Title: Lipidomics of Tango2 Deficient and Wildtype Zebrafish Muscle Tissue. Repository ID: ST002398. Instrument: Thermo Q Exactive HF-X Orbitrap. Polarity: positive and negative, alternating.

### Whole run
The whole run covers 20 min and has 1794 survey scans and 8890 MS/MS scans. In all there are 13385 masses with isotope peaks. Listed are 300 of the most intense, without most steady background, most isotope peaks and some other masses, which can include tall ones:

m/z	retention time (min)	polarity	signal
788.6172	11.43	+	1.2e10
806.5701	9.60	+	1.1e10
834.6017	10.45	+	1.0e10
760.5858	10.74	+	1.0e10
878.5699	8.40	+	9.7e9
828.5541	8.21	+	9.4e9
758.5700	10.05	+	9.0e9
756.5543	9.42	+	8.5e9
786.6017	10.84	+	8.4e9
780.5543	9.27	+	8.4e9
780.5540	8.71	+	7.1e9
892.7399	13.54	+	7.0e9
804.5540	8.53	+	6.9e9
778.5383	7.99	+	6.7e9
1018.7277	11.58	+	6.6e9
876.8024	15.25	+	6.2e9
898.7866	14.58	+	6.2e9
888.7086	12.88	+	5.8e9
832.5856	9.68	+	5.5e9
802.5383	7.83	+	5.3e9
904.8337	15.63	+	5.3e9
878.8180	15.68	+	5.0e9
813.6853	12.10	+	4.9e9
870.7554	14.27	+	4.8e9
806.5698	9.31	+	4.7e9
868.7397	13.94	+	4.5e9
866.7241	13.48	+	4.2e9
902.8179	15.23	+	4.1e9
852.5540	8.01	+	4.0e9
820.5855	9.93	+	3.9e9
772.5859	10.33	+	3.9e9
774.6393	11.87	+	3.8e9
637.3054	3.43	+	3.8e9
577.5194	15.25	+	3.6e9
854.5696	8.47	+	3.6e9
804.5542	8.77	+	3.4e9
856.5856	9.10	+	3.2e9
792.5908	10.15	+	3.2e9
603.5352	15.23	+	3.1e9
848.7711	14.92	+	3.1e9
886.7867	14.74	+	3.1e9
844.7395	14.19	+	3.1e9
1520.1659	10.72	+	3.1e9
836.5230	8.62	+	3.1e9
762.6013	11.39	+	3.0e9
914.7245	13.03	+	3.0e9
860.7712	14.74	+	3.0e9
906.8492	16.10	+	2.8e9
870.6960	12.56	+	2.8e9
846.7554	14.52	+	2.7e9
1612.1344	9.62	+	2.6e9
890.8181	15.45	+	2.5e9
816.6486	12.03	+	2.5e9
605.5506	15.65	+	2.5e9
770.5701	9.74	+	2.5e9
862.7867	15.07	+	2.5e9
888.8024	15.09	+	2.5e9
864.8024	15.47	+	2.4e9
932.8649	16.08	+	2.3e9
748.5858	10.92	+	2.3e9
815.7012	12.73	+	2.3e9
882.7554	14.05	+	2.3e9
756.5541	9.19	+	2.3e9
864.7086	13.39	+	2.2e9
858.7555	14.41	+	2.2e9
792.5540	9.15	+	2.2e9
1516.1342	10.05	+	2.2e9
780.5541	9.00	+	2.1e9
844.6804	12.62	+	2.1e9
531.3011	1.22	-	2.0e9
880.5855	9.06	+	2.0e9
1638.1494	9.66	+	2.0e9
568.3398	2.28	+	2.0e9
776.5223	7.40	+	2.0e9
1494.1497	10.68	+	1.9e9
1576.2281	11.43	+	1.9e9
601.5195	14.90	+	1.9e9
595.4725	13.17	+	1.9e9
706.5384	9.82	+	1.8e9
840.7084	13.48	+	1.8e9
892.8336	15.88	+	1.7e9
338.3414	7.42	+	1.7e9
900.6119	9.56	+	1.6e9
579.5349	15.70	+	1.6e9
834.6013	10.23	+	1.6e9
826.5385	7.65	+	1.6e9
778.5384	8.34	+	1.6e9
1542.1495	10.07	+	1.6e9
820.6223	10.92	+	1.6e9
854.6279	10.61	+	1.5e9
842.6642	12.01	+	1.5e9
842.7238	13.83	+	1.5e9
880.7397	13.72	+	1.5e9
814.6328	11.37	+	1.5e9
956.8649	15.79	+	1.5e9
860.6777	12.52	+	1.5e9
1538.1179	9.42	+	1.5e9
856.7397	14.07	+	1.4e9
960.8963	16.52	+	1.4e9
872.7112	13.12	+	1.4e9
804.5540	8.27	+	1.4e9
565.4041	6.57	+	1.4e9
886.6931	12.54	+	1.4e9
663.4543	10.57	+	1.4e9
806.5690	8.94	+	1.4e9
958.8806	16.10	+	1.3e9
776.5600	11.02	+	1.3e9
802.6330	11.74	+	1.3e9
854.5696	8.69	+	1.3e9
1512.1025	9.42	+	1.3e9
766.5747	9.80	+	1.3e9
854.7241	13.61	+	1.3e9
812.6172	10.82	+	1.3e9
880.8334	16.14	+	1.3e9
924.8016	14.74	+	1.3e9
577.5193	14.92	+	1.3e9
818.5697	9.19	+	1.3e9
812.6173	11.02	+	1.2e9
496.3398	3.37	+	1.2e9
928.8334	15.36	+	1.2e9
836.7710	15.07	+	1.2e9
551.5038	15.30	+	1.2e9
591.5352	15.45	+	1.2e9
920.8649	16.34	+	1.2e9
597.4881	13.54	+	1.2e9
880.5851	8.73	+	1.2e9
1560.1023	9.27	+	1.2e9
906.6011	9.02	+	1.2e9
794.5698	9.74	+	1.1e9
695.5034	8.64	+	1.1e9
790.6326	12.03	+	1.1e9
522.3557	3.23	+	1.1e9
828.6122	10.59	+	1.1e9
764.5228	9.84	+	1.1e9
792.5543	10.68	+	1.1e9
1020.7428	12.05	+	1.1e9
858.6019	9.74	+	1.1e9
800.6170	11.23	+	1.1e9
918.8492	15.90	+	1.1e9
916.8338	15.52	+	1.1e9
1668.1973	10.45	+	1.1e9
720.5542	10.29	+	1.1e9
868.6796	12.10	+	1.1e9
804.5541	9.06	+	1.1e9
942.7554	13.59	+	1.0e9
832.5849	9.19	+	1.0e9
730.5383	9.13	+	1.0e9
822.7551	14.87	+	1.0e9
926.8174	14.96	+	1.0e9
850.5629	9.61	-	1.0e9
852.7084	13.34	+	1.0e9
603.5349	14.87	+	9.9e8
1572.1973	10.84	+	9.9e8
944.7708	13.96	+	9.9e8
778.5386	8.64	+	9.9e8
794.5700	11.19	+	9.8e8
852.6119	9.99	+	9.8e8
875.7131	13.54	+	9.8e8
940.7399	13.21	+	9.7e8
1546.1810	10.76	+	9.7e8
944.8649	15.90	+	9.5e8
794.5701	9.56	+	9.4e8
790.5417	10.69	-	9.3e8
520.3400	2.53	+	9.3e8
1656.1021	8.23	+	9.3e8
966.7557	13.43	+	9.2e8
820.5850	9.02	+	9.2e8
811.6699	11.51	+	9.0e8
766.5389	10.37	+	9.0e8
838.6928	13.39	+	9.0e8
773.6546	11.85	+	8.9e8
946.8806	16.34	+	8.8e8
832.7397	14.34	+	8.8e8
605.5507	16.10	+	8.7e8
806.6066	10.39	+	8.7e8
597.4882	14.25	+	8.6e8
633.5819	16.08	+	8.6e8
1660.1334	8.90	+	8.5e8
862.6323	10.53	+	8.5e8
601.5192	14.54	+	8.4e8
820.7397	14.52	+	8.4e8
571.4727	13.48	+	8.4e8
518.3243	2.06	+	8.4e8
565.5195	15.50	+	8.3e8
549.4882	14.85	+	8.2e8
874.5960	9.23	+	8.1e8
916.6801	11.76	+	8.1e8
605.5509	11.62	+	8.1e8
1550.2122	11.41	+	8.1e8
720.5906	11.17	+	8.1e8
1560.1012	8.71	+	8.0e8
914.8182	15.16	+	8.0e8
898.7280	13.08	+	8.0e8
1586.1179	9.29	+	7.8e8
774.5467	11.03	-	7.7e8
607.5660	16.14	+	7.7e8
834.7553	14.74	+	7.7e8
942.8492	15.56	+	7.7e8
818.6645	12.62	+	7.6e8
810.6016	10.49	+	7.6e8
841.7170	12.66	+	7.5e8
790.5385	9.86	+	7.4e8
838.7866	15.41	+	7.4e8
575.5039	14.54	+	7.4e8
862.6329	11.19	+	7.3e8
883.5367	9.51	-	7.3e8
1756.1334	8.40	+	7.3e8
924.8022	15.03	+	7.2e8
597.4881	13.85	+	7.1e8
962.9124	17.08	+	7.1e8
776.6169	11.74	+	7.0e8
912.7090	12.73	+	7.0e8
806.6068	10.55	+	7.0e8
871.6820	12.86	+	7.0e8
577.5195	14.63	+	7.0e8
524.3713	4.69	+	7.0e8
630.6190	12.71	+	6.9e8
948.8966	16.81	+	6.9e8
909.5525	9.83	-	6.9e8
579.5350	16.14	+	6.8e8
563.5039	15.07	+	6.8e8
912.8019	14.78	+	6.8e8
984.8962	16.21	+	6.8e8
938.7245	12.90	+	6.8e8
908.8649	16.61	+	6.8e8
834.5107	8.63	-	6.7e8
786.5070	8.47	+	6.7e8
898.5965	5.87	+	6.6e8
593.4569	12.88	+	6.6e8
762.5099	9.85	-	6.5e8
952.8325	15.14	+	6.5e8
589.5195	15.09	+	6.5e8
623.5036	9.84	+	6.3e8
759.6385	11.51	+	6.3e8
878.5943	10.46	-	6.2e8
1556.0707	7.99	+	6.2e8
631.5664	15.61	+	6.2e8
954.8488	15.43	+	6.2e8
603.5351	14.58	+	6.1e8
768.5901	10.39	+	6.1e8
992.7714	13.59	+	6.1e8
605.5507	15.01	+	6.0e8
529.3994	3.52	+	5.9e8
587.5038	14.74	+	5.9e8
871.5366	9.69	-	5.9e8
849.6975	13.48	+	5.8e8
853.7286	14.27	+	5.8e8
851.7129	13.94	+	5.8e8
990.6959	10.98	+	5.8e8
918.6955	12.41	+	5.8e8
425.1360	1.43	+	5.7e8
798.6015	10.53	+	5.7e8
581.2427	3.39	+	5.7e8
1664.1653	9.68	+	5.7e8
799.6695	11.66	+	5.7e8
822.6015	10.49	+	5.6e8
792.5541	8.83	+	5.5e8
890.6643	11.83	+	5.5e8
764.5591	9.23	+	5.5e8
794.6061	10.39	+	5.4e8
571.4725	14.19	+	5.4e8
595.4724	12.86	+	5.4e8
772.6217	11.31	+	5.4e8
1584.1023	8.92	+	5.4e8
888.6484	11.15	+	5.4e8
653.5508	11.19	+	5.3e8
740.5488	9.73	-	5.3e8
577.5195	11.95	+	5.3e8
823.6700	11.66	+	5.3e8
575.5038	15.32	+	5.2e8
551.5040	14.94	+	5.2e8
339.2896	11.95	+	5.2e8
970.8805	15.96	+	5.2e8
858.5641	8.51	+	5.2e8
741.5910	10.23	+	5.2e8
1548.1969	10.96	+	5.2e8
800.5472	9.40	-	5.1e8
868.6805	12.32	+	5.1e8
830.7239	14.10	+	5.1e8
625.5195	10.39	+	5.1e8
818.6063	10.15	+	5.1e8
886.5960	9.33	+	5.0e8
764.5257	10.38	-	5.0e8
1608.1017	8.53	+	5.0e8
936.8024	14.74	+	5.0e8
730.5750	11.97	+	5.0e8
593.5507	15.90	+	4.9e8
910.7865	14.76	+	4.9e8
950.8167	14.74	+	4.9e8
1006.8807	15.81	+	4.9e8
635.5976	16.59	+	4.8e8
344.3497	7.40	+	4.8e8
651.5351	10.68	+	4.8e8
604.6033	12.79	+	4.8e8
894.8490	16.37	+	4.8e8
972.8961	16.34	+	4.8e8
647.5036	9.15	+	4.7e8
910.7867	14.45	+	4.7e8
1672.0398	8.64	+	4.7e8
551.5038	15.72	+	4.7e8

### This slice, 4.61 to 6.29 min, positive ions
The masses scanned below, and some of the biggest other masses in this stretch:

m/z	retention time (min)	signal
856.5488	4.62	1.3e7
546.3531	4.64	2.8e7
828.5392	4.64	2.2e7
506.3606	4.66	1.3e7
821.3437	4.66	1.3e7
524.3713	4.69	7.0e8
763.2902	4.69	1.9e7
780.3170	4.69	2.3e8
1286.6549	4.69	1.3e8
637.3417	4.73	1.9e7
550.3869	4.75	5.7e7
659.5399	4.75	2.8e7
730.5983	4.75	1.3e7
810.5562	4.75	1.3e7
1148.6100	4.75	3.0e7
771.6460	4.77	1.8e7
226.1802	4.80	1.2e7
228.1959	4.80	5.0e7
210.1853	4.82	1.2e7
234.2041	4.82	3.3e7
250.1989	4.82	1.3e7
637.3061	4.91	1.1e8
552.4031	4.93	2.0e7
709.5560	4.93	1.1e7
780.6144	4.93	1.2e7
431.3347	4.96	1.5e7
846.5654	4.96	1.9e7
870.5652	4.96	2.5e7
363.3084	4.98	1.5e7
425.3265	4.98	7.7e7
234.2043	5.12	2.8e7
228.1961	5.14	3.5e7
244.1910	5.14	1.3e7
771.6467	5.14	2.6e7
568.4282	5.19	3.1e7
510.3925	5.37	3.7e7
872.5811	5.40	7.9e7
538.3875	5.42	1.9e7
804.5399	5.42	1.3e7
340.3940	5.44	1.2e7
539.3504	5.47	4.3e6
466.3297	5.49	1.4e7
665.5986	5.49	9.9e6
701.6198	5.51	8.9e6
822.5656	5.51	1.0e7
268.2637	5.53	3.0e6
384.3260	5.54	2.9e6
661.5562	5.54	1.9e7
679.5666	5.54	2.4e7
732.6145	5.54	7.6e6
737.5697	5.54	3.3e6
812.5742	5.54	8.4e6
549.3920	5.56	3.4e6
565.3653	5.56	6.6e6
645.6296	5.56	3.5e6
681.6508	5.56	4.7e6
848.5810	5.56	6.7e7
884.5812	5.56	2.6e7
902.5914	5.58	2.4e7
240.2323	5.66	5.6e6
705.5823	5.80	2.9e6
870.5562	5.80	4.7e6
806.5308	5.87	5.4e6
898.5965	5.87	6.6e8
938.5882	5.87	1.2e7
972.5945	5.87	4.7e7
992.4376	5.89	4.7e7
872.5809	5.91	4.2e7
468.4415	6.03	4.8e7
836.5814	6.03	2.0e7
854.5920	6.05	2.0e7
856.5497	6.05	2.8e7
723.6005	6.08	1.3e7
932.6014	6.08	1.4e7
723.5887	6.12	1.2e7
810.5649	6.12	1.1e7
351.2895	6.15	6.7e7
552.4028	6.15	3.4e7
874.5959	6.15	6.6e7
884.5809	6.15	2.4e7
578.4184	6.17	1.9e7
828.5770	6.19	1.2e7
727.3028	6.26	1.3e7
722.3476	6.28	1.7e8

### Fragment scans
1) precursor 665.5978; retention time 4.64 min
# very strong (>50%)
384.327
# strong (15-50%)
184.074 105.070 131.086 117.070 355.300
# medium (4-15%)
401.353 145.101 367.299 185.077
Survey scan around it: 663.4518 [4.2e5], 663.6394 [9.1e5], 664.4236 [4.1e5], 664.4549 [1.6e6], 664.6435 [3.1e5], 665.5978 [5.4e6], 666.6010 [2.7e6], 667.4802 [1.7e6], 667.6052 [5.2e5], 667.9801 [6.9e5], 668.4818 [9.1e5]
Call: Small ions: 145.101 C11H13+, 131.086 C10H11+, 117.070 C9H9+, 105.070 C8H9+.

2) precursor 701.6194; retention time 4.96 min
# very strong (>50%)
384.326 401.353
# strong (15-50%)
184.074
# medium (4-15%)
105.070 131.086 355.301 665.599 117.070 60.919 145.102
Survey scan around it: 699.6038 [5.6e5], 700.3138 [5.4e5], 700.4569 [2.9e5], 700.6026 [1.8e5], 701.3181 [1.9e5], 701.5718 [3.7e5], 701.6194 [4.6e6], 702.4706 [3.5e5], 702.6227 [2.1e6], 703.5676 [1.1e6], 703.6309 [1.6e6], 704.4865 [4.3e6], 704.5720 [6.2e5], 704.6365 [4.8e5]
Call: Ion formula probably C44H81N2O4+. Estimated probability 0.67. Class: Fatty Acyls.
Peak assignments: 105.070 C8H9+; 117.070 C9H9+; 131.086 C10H11+; 145.102 C11H13+; 355.301 C25H39O+; 384.326 C26H42NO+; 401.353 C26H45N2O+; 665.599 C44H77N2O2+
Possible structures for C44H80N2O4 [M+H]+ (probability): 42% CCCCCCC(O)CCCCCCCCCCC(=O)NCc1cccc(CNC(=O)CCCCCCCCCCC(O)CCCCCC)c1; 58% not listed

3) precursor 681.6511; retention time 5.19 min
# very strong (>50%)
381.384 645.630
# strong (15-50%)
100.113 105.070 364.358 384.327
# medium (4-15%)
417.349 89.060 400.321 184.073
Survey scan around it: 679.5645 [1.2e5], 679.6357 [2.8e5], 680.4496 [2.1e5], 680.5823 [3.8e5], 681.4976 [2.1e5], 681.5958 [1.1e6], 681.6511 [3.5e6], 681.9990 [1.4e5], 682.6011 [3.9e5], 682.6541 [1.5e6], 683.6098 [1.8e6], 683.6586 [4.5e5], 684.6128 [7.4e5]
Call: Likely formula C42H84N2O4 ([M+H]+, ion C42H85N2O4+). Estimated probability 0.97.
Peak assignments: 100.113 C6H14N+; 105.070 C8H9+; 364.358 C24H46NO+; 381.384 C24H49N2O+; 645.630 C42H81N2O2+

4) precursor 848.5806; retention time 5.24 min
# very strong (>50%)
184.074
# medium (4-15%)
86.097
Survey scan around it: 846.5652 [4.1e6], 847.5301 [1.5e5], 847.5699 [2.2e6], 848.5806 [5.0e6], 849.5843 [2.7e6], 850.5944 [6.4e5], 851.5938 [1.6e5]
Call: Likely formula C48H82NO9P ([M+H]+, ion C48H83NO9P+). Estimated probability 0.94. Class: Glycerophospholipids.
Peak assignments: 86.097 C5H12N+; 184.074 C5H15NO4P+

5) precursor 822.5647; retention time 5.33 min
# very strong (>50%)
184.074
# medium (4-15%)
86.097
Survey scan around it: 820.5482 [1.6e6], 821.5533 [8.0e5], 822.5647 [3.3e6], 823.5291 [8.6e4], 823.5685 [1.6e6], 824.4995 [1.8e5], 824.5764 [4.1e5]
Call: Likely formula C46H80NO9P ([M+H]+, ion C46H81NO9P+). Estimated probability 0.90. Class: Glycerophospholipids.
Peak assignments: 86.097 C5H12N+; 184.074 C5H15NO4P+

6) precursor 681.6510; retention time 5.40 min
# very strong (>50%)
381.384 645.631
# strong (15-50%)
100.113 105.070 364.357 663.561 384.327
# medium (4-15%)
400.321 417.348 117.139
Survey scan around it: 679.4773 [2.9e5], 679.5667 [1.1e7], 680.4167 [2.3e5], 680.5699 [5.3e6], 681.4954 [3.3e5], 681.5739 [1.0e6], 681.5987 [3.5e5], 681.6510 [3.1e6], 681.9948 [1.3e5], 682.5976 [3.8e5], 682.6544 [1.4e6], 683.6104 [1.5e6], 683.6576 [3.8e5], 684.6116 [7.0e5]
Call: Likely formula C42H84N2O4 ([M+H]+, ion C42H85N2O4+). Estimated probability 0.95. Class: Fatty Acyls.
Peak assignments: 100.113 C6H14N+; 105.070 C8H9+; 117.139 C6H17N2+; 381.384 C24H49N2O+; 645.631 C42H81N2O2+

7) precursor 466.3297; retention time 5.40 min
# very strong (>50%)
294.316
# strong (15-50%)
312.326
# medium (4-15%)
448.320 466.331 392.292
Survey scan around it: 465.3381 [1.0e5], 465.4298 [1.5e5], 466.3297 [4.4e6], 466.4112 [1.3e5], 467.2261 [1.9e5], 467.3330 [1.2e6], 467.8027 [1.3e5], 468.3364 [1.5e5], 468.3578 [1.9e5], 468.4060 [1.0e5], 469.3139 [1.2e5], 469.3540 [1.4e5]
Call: Likely formula C23H48NO6P ([M+H]+, ion C23H49NO6P+). Estimated probability 0.97. Class: Glycerophospholipids.
Peak assignments: 294.316 C20H40N+; 312.326 C20H42NO+; 448.320 C23H47NO5P+; 466.331 C23H49NO6P+ (precursor)

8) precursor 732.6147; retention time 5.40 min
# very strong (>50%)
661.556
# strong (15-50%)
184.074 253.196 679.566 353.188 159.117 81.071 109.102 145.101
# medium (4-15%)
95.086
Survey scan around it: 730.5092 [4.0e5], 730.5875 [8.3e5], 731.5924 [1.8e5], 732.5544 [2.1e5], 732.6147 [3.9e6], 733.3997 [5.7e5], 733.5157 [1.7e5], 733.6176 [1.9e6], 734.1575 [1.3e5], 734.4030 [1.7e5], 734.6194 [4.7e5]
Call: Small ions: 159.117 C12H15+, 109.102 C8H13+, 95.086 C7H11+, 81.071 C6H9+.

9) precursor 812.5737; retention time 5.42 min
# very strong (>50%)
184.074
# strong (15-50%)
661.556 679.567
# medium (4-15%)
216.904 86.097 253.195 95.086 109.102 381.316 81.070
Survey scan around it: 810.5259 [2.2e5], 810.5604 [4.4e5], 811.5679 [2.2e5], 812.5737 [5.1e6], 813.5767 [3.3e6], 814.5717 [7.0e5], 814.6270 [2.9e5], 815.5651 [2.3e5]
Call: Small ions: 95.086 C7H11+, 86.097 C5H12N+.

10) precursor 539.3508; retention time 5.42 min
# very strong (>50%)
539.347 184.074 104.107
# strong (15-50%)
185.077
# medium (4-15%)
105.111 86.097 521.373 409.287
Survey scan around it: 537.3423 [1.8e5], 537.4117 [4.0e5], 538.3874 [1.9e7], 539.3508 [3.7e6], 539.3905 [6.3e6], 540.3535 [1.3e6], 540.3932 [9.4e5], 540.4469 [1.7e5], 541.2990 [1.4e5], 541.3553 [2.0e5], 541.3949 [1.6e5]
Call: Small ions: 104.107 C5H14NO+, 86.097 C5H12N+. Commonly read as 104.107 (choline), though other structures fit. The spectrum may be mixed.

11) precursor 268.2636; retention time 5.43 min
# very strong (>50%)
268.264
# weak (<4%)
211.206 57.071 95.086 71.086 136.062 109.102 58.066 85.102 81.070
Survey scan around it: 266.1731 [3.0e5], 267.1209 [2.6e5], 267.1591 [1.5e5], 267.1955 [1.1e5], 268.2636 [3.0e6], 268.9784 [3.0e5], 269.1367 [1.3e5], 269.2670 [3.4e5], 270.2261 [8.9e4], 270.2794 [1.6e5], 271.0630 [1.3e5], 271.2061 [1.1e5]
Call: The ion is C17H34NO+. Estimated probability 1.00.
Peak assignments: 57.071 C4H9+; 58.066 C3H8N+; 71.086 C5H11+; 81.070 C6H9+; 85.102 C6H13+; 95.086 C7H11+; 109.102 C8H13+; 211.206 C14H27O+; 268.264 C17H34NO+ (precursor)

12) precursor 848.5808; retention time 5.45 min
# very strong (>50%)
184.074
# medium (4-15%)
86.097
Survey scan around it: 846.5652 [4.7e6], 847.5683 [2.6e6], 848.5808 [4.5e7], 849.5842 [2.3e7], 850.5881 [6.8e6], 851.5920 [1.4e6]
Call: Likely formula C48H82NO9P ([M+H]+, ion C48H83NO9P+). Estimated probability 0.94. Class: Glycerophospholipids.
Peak assignments: 86.097 C5H12N+; 184.074 C5H15NO4P+

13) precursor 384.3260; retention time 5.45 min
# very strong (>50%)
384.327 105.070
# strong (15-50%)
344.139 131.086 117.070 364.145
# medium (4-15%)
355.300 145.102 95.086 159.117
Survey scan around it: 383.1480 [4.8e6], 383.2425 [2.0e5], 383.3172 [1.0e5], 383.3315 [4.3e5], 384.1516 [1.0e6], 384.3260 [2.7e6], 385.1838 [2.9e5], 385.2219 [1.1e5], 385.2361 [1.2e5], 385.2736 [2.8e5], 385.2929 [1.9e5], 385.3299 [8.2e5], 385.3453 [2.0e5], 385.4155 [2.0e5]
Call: This mass peaks at the same time as that of scan 3, which has this ion among its fragments, so it may be a piece formed before the scan. From this scan alone: Ion formula probably C26H42NO+. Estimated probability 0.76.
Peak assignments: 95.086 C7H11+; 105.070 C8H9+; 117.070 C9H9+; 131.086 C10H11+; 145.102 C11H13+; 159.117 C12H15+; 355.300 C25H39O+; 384.327 C26H42NO+ (precursor)

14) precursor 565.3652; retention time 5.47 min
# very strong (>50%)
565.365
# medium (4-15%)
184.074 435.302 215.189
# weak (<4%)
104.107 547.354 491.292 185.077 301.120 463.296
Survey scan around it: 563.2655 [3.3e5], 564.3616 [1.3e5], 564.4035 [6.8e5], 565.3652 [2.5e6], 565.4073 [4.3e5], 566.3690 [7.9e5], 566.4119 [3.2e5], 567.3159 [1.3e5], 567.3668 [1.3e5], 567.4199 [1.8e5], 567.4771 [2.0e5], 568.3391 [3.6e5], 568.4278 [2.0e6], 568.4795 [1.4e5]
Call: Tentative formulas, best first: C34H49N2O5+ 0.62. Under C34H49N2O5+: assigned ions: 547.354 C34H47N2O4+, 491.292 C30H39N2O4+, 435.302 C28H39N2O2+, 301.120 C16H17N2O4+, 104.107 C5H14NO+.

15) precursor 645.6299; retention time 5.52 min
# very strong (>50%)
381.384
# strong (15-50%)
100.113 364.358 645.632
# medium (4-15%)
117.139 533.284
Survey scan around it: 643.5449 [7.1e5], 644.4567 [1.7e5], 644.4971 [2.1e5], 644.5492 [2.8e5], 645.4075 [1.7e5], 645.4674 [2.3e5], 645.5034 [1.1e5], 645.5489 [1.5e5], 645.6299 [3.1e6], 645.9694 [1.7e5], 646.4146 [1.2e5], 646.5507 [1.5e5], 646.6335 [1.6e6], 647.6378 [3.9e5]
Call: This mass peaks at the same time as that of scan 3, and together they fit one molecule, C42H84N2O4, as [M+H]+ there and [M+H-2H2O]+ here. So this ion is probably C42H81N2O2+.
Peak assignments: 100.113 C6H14N+; 117.139 C6H17N2+; 364.358 C24H46NO+; 381.384 C24H49N2O+; 645.632 C42H81N2O2+ (precursor)
Possible structures for C42H80N2O2 [M+H]+ (probability): 58% N-[6-[[(Z)-octadec-9-enoyl]amino]hexyl]octadec-9-enamide, CCCCCCCCC=CCCCCCCCC(=O)NCCCCCCNC(=O)CCCCCCCC=CCCCCCCCC; 42% not listed

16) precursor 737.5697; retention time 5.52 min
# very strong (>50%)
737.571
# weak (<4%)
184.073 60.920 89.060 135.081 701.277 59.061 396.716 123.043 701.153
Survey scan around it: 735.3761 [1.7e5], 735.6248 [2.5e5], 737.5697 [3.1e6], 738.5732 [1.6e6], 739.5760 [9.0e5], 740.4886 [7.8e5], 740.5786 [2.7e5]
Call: Small ions: 135.081 C9H11O+, 89.060 C4H9O2+, 59.061 C2H7N2+. Commonly read as 89.060 (polyethylene glycol unit), though other structures fit.

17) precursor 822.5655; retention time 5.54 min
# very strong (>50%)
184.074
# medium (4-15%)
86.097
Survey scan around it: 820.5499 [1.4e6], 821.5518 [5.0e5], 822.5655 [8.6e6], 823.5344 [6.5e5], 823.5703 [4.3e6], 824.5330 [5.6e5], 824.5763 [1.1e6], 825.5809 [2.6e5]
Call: Likely formula C46H80NO9P ([M+H]+, ion C46H81NO9P+). Estimated probability 0.90. Class: Glycerophospholipids.
Peak assignments: 86.097 C5H12N+; 184.074 C5H15NO4P+

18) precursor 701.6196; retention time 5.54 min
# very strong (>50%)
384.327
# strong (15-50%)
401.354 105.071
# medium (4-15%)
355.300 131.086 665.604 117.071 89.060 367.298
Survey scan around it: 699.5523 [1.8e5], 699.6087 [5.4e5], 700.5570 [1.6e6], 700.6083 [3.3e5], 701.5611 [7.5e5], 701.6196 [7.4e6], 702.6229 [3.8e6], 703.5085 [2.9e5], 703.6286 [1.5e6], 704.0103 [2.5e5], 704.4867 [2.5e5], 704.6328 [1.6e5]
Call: Ion formula probably C44H81N2O4+. Estimated probability 0.67. Class: Fatty Acyls.
Peak assignments: 105.071 C8H9+; 117.071 C9H9+; 131.086 C10H11+; 355.300 C25H39O+; 367.298 C21H39N2O3+; 384.327 C26H42NO+; 401.354 C26H45N2O+; 665.604 C44H77N2O2+
Possible structures for C44H80N2O4 [M+H]+ (probability): 43% CCCCCCC(O)CCCCCCCCCCC(=O)NCc1cccc(CNC(=O)CCCCCCCCCCC(O)CCCCCC)c1; 57% not listed

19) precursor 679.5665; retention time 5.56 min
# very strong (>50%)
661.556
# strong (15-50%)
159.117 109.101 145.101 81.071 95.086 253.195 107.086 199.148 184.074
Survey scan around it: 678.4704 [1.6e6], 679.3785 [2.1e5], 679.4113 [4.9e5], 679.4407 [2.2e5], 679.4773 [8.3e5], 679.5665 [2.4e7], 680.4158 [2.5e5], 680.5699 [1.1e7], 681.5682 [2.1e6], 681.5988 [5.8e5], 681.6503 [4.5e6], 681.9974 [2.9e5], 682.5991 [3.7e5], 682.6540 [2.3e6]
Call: The ion is best explained as C45H75O4+.
Peak assignments: 81.071 C6H9+; 95.086 C7H11+; 107.086 C8H11+; 109.101 C8H13+; 145.101 C11H13+; 159.117 C12H15+; 199.148 C15H19+; 253.195 C19H25+; 661.556 C45H73O3+

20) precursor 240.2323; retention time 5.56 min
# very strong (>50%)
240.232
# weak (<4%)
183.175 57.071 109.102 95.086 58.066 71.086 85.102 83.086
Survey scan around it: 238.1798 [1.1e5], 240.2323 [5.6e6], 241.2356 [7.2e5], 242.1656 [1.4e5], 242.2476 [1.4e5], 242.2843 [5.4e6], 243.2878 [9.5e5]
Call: The ion is C15H30NO+. Estimated probability 1.00.
Peak assignments: 57.071 C4H9+; 58.066 C3H8N+; 71.086 C5H11+; 83.086 C6H11+; 85.102 C6H13+; 95.086 C7H11+; 109.102 C8H13+; 183.175 C12H23O+; 240.232 C15H30NO+ (precursor)

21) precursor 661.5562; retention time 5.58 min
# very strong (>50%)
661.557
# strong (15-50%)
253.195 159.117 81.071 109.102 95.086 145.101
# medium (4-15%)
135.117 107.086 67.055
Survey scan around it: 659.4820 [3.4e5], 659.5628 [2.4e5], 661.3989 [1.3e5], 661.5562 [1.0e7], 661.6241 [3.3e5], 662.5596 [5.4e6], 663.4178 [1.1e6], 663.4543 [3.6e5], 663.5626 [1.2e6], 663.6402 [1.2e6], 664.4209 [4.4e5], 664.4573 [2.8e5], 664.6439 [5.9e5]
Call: Small ions: 159.117 C12H15+, 145.101 C11H13+, 135.117 C10H15+, 109.102 C8H13+, 107.086 C8H11+, 95.086 C7H11+, 81.071 C6H9+, 67.055 C5H7+.

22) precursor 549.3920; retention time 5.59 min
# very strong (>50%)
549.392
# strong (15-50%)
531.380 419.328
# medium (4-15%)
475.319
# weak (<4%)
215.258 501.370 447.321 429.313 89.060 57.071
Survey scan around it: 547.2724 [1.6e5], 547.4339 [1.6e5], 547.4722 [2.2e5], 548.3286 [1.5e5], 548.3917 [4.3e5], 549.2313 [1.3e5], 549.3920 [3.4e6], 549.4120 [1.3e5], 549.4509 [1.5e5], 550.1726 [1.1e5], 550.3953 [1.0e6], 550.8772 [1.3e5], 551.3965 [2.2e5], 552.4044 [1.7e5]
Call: Tentative formulas, best first: C31H53N2O6+ 0.40. Small ions: 89.060 C4H9O2+, 57.071 C4H9+.

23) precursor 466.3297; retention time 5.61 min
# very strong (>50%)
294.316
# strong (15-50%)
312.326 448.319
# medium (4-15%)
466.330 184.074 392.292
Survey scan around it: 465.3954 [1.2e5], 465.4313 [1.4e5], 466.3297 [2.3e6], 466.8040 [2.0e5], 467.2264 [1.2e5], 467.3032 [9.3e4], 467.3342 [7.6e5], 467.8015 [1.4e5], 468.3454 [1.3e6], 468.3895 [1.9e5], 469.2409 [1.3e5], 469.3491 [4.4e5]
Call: Likely formula C23H48NO6P ([M+H]+, ion C23H49NO6P+). Estimated probability 0.96.
Peak assignments: 184.074 C5H15NO4P+; 294.316 C20H40N+; 312.326 C20H42NO+; 466.330 C23H49NO6P+ (precursor)

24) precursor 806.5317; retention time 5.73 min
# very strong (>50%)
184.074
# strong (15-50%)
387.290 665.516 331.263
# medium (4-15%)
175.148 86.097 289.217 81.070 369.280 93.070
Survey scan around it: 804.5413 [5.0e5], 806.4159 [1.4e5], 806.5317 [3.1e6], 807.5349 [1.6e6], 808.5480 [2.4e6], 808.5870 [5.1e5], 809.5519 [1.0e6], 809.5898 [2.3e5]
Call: Ion formula probably C43H78NNaO9P+. Another ion of the same compound would help confirm this. Estimated probability 0.66.
Peak assignments: 81.070 C6H9+; 86.097 C5H12N+; 93.070 C7H9+; 175.148 C13H19+; 289.217 C19H29O2+; 369.280 C25H37O2+

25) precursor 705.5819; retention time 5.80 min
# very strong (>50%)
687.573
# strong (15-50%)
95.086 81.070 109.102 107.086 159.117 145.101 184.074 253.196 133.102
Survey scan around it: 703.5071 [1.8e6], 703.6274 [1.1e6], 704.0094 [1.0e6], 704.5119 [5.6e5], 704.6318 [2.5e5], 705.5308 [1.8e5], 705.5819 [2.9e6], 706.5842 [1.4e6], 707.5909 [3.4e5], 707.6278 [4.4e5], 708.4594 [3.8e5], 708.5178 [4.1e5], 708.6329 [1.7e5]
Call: Formula C47H76O4 ([M+H]+), rings plus double bonds: 10. No structure assigned.
Peak assignments: 81.070 C6H9+; 95.086 C7H11+; 107.086 C8H11+; 109.102 C8H13+; 133.102 C10H13+; 145.101 C11H13+; 159.117 C12H15+; 253.196 C19H25+; 687.573 C47H75O3+

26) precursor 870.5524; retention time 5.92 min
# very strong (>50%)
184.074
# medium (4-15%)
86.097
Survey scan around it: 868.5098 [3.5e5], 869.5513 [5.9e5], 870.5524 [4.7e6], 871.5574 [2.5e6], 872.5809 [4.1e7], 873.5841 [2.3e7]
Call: Ion formula probably C46H81NO12P+. Estimated probability 0.76. Class: Glycerophospholipids.
Peak assignments: 86.097 C5H12N+; 184.074 C5H15NO4P+
Possible structures (probability): 15% CCCCCC(O)C=CC1C(=O)CC(O)C1CCCCCCC(=O)OC(COC(=O)CCCCCCCCc1oc(CCC)c(C)c1C)COP(=O)(O)OCC[N+](C)(C)C as [M+H]+; 8% CCCCCC(O)C=CC1C(=O)CC(O)C1CCCCCCC(=O)OCC(COP(=O)(O)OCC[N+](C)(C)C)OC(=O)CCCCCCCCc1oc(CCC)c(C)c1C as [M+H]+; 3% CCC=CCC(C=CC1C2CC(OO2)C1CC=CCCCC(=O)OC(COC(=O)CCCCCCCC=CCCCCCCCC)COP(=O)([O-])OCC[N+](C)(C)C)OO as [M+H]+; 74% not listed

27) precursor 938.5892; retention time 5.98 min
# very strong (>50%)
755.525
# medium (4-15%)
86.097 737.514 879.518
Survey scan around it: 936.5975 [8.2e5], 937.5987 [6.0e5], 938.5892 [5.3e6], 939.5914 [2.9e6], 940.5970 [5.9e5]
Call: Tentatively CCC=CCC=CCC=CCC=CC=CC(O)CC=CCCC(=O)OC(COC(=O)CCCCCCCCCCc1oc(CCCCC)c(C)c1C)COP(=O)([O-])OCC[N+](C)(C)C or a related isomer (C52H86NO10P, [M+Na]+). Estimated probability 0.51. Class: Glycerophospholipids.
Peak assignments: 86.097 C5H12N+; 879.518 C49H77NaO10P+

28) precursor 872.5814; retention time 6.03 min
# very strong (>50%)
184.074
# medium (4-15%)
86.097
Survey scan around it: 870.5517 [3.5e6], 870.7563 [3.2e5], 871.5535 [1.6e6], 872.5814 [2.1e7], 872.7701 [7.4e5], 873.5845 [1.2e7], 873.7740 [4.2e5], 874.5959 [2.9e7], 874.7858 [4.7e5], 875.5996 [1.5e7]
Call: Likely the lipid PC 42:9;O (C50H82NO9P, [M+H]+). Estimated probability 0.88.
Peak assignments: 86.097 C5H12N+; 184.074 C5H15NO4P+

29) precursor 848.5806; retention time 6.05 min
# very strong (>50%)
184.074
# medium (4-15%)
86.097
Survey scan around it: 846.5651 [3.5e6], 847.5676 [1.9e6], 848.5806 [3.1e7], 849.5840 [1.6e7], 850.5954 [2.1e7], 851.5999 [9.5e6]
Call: Likely formula C48H82NO9P ([M+H]+, ion C48H83NO9P+). Estimated probability 0.94. Class: Glycerophospholipids.
Peak assignments: 86.097 C5H12N+; 184.074 C5H15NO4P+

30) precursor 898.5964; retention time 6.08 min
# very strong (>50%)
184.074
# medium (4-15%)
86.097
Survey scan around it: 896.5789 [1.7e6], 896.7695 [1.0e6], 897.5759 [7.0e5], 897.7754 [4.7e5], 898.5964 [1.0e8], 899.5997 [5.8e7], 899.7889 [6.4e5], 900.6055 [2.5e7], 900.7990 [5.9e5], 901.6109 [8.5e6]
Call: Likely the lipid PC 44:10;O (C52H84NO9P, [M+H]+). Estimated probability 0.84.
Peak assignments: 86.097 C5H12N+; 184.074 C5H15NO4P+

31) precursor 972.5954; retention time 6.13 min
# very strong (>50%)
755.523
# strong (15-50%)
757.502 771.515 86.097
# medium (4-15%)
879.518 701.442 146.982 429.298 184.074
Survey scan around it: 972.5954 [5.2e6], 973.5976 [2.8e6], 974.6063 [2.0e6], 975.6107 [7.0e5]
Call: Ion formula probably C52H88NNaO12P+. Another ion of the same compound would help confirm this. Estimated probability 0.69.
Peak assignments: 86.097 C5H12N+; 146.982 C2H5NaO4P+

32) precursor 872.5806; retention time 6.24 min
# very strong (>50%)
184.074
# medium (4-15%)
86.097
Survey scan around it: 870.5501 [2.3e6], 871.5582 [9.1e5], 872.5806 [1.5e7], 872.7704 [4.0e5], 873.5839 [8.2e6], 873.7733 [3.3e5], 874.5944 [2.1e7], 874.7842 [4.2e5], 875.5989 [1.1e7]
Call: The ion is C48H84NNaO9P+. Estimated probability 0.90. Class: Glycerophospholipids. Another ion of the same compound would help confirm this.
Peak assignments: 86.097 C5H12N+

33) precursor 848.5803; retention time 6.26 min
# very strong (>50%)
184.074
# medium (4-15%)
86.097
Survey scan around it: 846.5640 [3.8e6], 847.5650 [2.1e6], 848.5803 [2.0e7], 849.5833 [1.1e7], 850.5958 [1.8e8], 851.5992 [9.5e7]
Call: Likely formula C48H82NO9P ([M+H]+, ion C48H83NO9P+). Estimated probability 0.93. Class: Glycerophospholipids.
Peak assignments: 86.097 C5H12N+; 184.074 C5H15NO4P+

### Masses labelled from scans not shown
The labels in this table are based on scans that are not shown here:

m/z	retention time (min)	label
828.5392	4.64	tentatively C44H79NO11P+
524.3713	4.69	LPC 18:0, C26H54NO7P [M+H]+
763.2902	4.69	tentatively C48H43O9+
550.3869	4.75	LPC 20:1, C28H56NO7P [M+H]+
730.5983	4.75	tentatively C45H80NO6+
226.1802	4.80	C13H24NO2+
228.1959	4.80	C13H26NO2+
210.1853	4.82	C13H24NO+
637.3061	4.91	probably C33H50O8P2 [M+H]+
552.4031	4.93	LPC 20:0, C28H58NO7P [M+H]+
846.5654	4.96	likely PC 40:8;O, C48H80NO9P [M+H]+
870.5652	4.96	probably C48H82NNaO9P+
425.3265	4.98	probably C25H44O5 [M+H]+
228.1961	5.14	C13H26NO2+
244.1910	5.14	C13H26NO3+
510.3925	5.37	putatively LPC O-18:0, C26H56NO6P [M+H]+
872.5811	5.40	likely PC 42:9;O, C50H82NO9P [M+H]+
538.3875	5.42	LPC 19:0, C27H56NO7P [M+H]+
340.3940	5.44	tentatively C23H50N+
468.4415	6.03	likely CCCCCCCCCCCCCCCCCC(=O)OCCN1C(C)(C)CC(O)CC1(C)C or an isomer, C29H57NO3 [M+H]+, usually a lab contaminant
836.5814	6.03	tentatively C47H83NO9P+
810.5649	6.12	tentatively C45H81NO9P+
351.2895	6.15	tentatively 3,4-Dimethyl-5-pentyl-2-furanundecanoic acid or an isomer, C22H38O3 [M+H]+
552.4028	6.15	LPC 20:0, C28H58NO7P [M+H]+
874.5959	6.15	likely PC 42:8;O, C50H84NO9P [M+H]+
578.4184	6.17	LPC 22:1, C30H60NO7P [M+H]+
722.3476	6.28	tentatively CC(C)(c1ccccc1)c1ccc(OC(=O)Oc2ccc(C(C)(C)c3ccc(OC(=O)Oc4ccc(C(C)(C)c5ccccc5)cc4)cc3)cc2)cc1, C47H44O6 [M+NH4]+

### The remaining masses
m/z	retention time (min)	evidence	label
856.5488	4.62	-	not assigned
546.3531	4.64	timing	probably [M+Na]+ of the molecule that gives 524.3713 (LPC 18:0)
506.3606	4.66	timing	probably [M+H-H2O]+ of the molecule that gives 524.3713 (LPC 18:0)
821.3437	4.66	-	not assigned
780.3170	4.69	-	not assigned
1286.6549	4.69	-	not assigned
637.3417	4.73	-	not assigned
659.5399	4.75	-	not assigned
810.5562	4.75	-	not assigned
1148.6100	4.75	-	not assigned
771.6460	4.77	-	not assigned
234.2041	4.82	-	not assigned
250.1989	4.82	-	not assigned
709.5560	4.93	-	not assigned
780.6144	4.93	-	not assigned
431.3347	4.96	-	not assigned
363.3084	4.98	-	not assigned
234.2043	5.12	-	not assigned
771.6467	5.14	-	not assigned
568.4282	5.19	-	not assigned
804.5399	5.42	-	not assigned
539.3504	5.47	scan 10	not assigned
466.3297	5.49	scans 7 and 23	probably C23H48NO6P [M+H]+
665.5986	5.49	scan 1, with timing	probably an in-source fragment of the molecule that gives 701.6198 (tentatively C44H81N2O4+)
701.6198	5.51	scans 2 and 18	tentatively C44H81N2O4+
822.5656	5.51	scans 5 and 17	probably C46H80NO9P [M+H]+
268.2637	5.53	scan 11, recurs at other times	C17H34NO+ (perhaps background, or a peak's tail)
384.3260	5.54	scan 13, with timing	C26H42NO+, probably an in-source fragment of the molecule that gives 681.6508 (C42H84N2O4)
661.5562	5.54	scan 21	not assigned
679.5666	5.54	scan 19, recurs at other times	C45H75O4+ (perhaps background, or a peak's tail)
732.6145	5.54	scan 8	not assigned
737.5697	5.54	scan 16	not assigned
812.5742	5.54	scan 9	not assigned
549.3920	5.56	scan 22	not assigned
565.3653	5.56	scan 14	not assigned
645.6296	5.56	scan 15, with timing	probably [M+H-2H2O]+ of the molecule that gives 681.6508 (C42H84N2O4)
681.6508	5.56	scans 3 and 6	probably C42H84N2O4 [M+H]+
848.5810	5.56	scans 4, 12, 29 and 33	probably C48H82NO9P [M+H]+
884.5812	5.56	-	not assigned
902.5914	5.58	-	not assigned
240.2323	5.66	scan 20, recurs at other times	C15H30NO+ (perhaps background, or a peak's tail)
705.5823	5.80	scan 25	probably C47H76O4 [M+H]+
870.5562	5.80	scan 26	tentatively C46H81NO12P+
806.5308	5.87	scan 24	tentatively C43H78NNaO9P+
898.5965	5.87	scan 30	likely PC 44:10;O, C52H84NO9P [M+H]+
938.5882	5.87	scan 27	tentatively CCC=CCC=CCC=CCC=CC=CC(O)CC=CCCC(=O)OC(COC(=O)CCCCCCCCCCc1oc(CCCCC)c(C)c1C)COP(=O)([O-])OCC[N+](C)(C)C or an isomer, C52H86NO10P [M+Na]+
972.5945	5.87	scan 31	tentatively C52H88NNaO12P+
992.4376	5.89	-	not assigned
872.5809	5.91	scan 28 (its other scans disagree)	likely PC 42:9;O, C50H82NO9P [M+H]+
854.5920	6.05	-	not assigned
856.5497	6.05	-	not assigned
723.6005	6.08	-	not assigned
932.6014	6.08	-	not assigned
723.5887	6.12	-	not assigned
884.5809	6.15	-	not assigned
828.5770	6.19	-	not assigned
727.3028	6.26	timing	probably [M+Na]+ of the molecule that gives 722.3476 (C47H44O6)

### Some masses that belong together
- At 4.69 min, 3 masses probably come from one molecule, LPC 18:0 (C26H54NO7P): 524.3713 [M+H]+, 546.3531 [M+Na]+ and 506.3606 [M+H-H2O]+.
- At 5.56 min, 3 masses probably come from one molecule, C42H84N2O4: 681.6508 [M+H]+, 645.6296 [M+H-2H2O]+ and 384.3260 fragment.
- At 6.28 min, 2 masses probably come from one molecule, tentatively CC(C)(c1ccccc1)c1ccc(OC(=O)Oc2ccc(C(C)(C)c3ccc(OC(=O)Oc4ccc(C(C)(C)c5ccccc5)cc4)cc3)cc2)cc1 (C47H44O6): 722.3476 [M+NH4]+ and 727.3028 [M+Na]+.